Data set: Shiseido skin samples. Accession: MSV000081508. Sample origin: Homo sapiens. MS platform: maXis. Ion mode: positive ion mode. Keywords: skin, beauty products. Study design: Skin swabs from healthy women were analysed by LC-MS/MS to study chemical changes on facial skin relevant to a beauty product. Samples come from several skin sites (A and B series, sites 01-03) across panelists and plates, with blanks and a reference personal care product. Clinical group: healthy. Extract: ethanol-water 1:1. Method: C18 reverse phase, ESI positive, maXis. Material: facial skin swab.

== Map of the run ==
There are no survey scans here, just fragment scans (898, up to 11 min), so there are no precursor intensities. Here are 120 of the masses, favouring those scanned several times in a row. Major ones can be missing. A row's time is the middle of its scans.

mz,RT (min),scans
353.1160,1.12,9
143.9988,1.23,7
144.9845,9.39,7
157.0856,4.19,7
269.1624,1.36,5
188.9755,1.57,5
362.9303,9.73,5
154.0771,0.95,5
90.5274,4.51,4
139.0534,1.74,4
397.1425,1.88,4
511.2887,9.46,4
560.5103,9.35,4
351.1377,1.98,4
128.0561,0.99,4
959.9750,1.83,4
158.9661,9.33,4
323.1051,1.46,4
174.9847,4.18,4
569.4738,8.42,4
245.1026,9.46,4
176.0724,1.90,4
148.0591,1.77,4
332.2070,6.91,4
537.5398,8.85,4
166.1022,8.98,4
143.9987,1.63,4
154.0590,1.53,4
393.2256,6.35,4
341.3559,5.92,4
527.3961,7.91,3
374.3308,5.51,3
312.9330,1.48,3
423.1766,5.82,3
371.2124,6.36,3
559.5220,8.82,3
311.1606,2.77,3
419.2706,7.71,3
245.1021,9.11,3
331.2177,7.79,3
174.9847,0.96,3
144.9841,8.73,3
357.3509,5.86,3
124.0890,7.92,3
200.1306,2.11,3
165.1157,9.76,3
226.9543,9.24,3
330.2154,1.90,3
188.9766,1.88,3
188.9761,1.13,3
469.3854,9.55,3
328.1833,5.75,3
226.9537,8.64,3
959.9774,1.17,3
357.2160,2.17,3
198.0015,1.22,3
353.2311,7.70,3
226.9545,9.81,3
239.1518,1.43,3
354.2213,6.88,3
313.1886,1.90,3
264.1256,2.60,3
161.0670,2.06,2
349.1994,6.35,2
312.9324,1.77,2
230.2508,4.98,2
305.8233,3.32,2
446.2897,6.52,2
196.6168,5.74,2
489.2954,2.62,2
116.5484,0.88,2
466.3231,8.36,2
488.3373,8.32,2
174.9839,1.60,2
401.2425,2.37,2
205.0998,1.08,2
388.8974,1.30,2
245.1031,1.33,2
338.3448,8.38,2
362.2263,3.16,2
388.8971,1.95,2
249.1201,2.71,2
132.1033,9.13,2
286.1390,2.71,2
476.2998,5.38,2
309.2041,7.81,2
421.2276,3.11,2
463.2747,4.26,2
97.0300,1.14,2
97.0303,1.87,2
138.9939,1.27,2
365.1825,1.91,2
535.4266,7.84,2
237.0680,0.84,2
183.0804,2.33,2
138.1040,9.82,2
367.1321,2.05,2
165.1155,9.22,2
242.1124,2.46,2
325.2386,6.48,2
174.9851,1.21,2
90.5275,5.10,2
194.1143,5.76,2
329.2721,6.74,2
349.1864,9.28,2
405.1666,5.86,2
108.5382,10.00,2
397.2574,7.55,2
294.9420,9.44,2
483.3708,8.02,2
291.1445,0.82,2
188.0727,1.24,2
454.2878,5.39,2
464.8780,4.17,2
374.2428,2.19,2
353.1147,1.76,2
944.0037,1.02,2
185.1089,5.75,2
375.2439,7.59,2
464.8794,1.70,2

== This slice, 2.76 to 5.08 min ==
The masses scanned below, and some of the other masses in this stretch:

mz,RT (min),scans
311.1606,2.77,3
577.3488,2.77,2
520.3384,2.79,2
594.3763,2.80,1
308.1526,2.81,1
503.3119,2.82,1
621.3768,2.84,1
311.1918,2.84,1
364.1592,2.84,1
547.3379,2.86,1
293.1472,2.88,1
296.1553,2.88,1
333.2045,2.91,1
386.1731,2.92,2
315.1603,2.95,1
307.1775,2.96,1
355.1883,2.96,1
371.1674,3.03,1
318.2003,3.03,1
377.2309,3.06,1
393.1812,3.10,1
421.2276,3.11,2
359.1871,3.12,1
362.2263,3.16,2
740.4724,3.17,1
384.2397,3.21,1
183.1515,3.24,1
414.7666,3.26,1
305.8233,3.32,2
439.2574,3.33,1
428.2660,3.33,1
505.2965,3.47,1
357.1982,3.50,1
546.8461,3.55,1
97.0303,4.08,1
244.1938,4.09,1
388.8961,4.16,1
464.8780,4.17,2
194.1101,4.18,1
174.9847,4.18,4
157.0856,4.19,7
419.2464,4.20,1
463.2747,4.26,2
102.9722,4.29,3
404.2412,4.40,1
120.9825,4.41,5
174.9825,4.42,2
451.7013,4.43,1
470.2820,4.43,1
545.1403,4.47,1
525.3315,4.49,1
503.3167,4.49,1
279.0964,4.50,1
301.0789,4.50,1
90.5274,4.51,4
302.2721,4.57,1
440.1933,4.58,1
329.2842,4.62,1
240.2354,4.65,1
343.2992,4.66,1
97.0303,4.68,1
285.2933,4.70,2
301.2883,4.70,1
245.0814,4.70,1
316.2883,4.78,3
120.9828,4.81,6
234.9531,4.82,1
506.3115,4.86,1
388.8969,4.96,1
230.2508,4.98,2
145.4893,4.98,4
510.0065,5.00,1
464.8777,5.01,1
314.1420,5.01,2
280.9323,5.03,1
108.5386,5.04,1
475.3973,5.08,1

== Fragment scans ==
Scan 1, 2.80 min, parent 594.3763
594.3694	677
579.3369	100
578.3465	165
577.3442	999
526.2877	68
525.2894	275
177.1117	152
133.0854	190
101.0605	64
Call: Tentative composition C25H56NO14+. This scan alone may not settle the call.
Peak formulas, by exact mass:
101.0605 = C5H9O2+
133.0854 = C6H13O3+
177.1117 = C8H17O4+
577.3442 = C25H53O14+ (NH3 lost)
594.3694 = precursor

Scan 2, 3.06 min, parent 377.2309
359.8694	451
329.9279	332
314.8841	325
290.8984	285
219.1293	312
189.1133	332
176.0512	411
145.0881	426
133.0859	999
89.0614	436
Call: Fragments with one fitting formula: 89.0614 C4H9O2+. Formula: undetermined. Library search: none.

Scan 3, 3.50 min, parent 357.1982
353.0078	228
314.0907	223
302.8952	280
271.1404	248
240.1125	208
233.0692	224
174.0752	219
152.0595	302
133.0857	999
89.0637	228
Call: Formula: undetermined. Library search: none.

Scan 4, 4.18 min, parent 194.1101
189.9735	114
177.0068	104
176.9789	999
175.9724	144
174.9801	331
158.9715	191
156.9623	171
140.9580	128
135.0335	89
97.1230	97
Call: Reads as inorganic or metal-containing ion. This scan alone may not settle the call.

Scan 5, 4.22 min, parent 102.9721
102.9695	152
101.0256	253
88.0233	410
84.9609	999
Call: Reads as inorganic or metal-containing ion. This scan alone may not settle the call.

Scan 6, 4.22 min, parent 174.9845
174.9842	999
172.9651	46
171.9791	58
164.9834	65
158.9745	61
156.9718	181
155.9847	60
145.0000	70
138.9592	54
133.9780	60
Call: Reads as inorganic or metal-containing ion. This scan alone may not settle the call.

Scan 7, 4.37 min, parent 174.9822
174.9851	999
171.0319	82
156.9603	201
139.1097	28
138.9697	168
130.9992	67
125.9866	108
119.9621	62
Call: Reads as inorganic or metal-containing ion. This scan alone may not settle the call.

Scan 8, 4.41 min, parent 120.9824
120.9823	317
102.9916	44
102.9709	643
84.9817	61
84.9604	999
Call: Reads as inorganic or metal-containing ion. This scan alone may not settle the call.

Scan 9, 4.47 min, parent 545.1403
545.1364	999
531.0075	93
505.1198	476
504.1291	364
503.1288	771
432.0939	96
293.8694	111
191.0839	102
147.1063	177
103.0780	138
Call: Losses from the precursor: C2H2O to 503.1288. Formula: undetermined. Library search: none.

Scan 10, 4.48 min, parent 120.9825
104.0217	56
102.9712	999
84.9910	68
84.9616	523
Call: Reads as inorganic or metal-containing ion. This scan alone may not settle the call.

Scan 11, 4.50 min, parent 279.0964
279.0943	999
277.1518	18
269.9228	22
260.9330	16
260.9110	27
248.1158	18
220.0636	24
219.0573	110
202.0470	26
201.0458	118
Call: [M+H]+ of C18H15OP; best candidate, uncertain: Triphenylphosphine oxide, O=P(c1ccccc1)(c1ccccc1)c1ccccc1.

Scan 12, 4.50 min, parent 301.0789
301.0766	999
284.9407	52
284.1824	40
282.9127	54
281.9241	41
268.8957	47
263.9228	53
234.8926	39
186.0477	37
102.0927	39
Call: Elutes with scan 11, and together they fit one molecule, C18H15OP, as [M+H]+ there and [M+Na]+ here. That would make the ion C18H15NaOP+.

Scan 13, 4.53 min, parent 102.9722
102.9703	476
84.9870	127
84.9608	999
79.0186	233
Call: Reads as inorganic or metal-containing ion. This scan alone may not settle the call.

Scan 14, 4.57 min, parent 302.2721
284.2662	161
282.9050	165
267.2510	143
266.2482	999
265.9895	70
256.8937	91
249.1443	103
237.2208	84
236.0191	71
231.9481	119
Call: Tentative composition C17H36NO3+. This scan alone may not settle the call.
Peak formulas, by exact mass:
237.2208 = C16H29O+
266.2482 = C17H32NO+ (2 H2O lost)

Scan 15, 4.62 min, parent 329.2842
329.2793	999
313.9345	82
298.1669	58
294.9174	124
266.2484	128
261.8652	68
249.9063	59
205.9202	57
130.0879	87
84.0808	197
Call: Tentative composition C18H37N2O3+. This scan alone may not settle the call.

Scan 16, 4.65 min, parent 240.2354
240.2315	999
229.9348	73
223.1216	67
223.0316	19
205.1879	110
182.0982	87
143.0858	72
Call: Tentative composition C15H30NO+. May be an in-source fragment.

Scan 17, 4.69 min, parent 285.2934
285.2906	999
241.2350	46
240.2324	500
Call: Likely N-[3-(Dimethylamino)propyl]dodecanamide, CCCCCCCCCCCC(=O)NCCCN(C)C or a close isomer (C17H36N2O, [M+H]+). Class: Fatty Acyls.
Peak formulas, by exact mass:
240.2324 = C15H30NO+ (C2H7N lost)
285.2906 = precursor

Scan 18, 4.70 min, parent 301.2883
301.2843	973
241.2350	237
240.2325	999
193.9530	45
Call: Tentatively lauramidopropyl dimethylamine oxide, CCCCCCCCCCCC(=O)NCCC[N+](C)(C)[O-] or a related isomer (C17H36N2O2, [M+H]+). This scan alone may not settle the call.
Peak formulas, by exact mass:
240.2325 = C15H30NO+ (C2H7NO lost)
301.2843 = precursor

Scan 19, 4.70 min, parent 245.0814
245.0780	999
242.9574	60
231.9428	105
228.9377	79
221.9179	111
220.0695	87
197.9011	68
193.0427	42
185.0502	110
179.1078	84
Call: Tentative composition C12H14NaO4+. Another ion of the same compound would help confirm this.

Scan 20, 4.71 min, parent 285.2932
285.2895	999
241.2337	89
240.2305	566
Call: Tentative composition C17H37N2O+. This scan alone may not settle the call.
Peak formulas, by exact mass:
240.2305 = C15H30NO+ (C2H7N lost)
285.2895 = precursor
Possible structures for C17H36N2O [M+H]+ (probability):
0.17 N-[2-(dimethylamino)ethyl]tridecanamide, CCCCCCCCCCCCC(=O)NCCN(C)C
0.07 N-[3-(Dimethylamino)propyl]dodecanamide, CCCCCCCCCCCC(=O)NCCCN(C)C
0.03 N-[3-(ethylamino)propyl]dodecanamide, CCCCCCCCCCCC(=O)NCCCNCC
0.73 other

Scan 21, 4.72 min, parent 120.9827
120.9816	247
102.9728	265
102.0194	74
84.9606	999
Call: Reads as inorganic or metal-containing ion. This scan alone may not settle the call.

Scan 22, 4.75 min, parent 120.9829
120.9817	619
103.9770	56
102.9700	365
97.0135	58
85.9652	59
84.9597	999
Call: Reads as inorganic or metal-containing ion. This scan alone may not settle the call.

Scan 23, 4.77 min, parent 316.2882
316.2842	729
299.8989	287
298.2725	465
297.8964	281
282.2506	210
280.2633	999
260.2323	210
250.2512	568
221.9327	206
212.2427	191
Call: Tentative composition C18H38NO3+. This scan alone may not settle the call. Much of the strong signal is not assigned to this ion.

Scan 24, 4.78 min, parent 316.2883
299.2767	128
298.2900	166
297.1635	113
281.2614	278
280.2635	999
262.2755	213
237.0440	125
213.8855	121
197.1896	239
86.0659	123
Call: Tentative composition C18H38NO3+. This scan alone may not settle the call.

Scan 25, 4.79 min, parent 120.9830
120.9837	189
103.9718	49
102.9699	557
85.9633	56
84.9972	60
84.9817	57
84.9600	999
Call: Reads as inorganic or metal-containing ion. This scan alone may not settle the call.

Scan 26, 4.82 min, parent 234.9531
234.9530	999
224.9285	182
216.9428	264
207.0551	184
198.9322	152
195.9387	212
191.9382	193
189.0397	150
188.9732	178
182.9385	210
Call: Losses from the precursor: H2O to 216.9428, 2 H2O to 198.9322. Formula: undetermined. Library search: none.

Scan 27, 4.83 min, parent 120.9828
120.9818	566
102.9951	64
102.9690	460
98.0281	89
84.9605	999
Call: Reads as inorganic or metal-containing ion. This scan alone may not settle the call.

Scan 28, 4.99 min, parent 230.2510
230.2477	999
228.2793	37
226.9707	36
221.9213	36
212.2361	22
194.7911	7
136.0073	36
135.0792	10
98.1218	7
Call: Tentative composition C14H32NO+. This scan alone may not settle the call.

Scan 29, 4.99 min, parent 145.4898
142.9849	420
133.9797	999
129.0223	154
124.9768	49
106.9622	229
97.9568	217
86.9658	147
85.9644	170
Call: Reads as inorganic or metal-containing ion.

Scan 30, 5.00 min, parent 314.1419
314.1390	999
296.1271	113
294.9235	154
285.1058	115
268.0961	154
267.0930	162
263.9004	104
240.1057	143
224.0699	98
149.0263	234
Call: Tentatively 2-[4-(Diethylamino)-2-hydroxybenzoyl]benzoic acid, CCN(CC)c1ccc(C(=O)c2ccccc2C(=O)O)c(O)c1 or a related isomer (C18H19NO4, [M+H]+).
Peak formulas, by exact mass:
224.0699 = C14H10NO2+ (C4H10O2 lost)
268.0961 = C16H14NO3+ (C2H6O lost)
296.1271 = C18H18NO3+ (H2O lost)
314.1390 = precursor
Possible structures for C18H19NO4 [M+H]+ (probability):
0.43 2-[4-(Diethylamino)-2-hydroxybenzoyl]benzoic acid, CCN(CC)c1ccc(C(=O)c2ccccc2C(=O)O)c(O)c1
0.04 2-[5-(diethylamino)-2-hydroxybenzoyl]benzoic acid, CCN(CC)c1ccc(O)c(C(=O)c2ccccc2C(=O)O)c1
0.53 other

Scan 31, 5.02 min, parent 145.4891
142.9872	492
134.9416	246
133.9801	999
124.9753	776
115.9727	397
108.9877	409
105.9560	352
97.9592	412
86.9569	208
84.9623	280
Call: Reads as inorganic or metal-containing ion.

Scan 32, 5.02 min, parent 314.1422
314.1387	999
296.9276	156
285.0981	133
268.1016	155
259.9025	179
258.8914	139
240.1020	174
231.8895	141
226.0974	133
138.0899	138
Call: Tentative composition C18H20NO4+. This scan alone may not settle the call. Much of the strong signal is not assigned to this ion.

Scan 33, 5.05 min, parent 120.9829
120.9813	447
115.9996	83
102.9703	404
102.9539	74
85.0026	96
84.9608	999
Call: Reads as inorganic or metal-containing ion. This scan alone may not settle the call.

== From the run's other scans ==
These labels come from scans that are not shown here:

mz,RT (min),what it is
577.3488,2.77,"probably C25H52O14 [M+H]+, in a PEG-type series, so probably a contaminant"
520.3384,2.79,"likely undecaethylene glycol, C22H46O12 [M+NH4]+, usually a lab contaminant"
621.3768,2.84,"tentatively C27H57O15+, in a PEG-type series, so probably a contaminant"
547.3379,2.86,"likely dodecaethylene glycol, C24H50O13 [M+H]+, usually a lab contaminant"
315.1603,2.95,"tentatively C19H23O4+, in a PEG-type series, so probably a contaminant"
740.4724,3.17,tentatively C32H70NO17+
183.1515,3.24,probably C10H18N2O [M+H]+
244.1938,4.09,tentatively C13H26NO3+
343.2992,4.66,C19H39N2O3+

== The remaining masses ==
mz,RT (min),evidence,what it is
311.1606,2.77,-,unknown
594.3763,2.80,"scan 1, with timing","probably [M+NH4]+ of the molecule that gives 577.3488 (C25H52O14), in a PEG-type series, so probably a contaminant"
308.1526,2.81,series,"likely an ethoxylated polymer, one of a series with steps of C2H4O"
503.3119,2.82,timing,"probably [M+H]+ of the molecule that gives 520.3384 (likely undecaethylene glycol), usually a lab contaminant"
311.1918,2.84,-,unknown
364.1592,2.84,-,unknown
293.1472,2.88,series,"likely an ethoxylated polymer, one of a series with steps of C2H4O"
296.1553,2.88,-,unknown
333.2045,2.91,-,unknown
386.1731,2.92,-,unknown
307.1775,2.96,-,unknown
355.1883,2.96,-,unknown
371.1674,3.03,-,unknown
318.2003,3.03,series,"likely an ethoxylated polymer, one of a series with steps of C2H4O"
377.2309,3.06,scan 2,unknown
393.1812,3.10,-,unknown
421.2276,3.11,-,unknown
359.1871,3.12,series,"likely an ethoxylated polymer, one of a series with steps of C2H4O"
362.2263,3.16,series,"likely an ethoxylated polymer, one of a series with steps of C2H4O"
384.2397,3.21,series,"likely an ethoxylated polymer, one of a series with steps of C2H4O"
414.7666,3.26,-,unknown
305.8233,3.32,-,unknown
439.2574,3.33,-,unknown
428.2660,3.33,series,"likely an ethoxylated polymer, one of a series with steps of C2H4O"
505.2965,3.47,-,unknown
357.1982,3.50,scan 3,unknown
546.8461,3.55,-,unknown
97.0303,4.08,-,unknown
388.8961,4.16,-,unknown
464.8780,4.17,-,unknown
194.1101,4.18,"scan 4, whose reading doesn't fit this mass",unknown
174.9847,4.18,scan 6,probably an inorganic or metal-containing ion
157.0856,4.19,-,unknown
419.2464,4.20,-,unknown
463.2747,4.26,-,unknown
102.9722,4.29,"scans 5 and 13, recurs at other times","probably an inorganic or metal-containing ion (perhaps background, or a peak's tail)"
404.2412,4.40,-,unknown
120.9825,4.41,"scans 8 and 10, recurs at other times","probably an inorganic or metal-containing ion (perhaps background, or a peak's tail)"
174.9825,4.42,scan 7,probably an inorganic or metal-containing ion
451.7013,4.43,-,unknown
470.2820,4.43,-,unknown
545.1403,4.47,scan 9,unknown
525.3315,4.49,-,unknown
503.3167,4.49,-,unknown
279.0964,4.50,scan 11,"tentatively Triphenylphosphine oxide, C18H15OP [M+H]+, usually a lab contaminant"
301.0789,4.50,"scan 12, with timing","probably [M+Na]+ of the molecule that gives 279.0964 (tentatively Triphenylphosphine oxide), usually a lab contaminant"
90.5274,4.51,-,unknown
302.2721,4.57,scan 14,tentatively C17H36NO3+
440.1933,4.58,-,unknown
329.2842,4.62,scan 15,tentatively C18H37N2O3+
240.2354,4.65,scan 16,tentatively C15H30NO+
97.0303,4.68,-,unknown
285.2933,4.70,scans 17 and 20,"likely N-[3-(Dimethylamino)propyl]dodecanamide or an isomer, C17H36N2O [M+H]+, usually a lab contaminant"
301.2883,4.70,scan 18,"tentatively lauramidopropyl dimethylamine oxide or an isomer, C17H36N2O2 [M+H]+, usually a lab contaminant"
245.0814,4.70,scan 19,tentatively C12H14NaO4+
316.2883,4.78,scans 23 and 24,tentatively C18H38NO3+ (the spectrum may be mixed)
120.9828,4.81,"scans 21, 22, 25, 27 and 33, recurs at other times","probably an inorganic or metal-containing ion (perhaps background, or a peak's tail)"
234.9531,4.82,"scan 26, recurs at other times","unknown (perhaps background, or a peak's tail)"
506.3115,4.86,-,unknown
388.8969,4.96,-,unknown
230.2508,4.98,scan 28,tentatively C14H32NO+
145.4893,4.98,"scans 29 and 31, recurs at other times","probably an inorganic or metal-containing ion (perhaps background, or a peak's tail)"
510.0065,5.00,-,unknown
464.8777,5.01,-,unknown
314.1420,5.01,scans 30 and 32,"tentatively 2-[4-(Diethylamino)-2-hydroxybenzoyl]benzoic acid or an isomer, C18H19NO4 [M+H]+, usually a lab contaminant"
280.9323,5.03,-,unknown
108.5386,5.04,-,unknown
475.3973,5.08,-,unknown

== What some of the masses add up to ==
- At 2.77 min, 2 masses probably come from one molecule, C25H52O14, in a PEG-type series, so probably a contaminant: 577.3488 [M+H]+ and 594.3763 [M+NH4]+.
- At 2.79 min, 2 masses probably come from one molecule, likely undecaethylene glycol (C22H46O12), usually a lab contaminant: 520.3384 [M+NH4]+ and 503.3119 [M+H]+.
- At 4.50 min, 2 masses probably come from one molecule, tentatively Triphenylphosphine oxide (C18H15OP), usually a lab contaminant: 279.0964 [M+H]+ and 301.0789 [M+Na]+.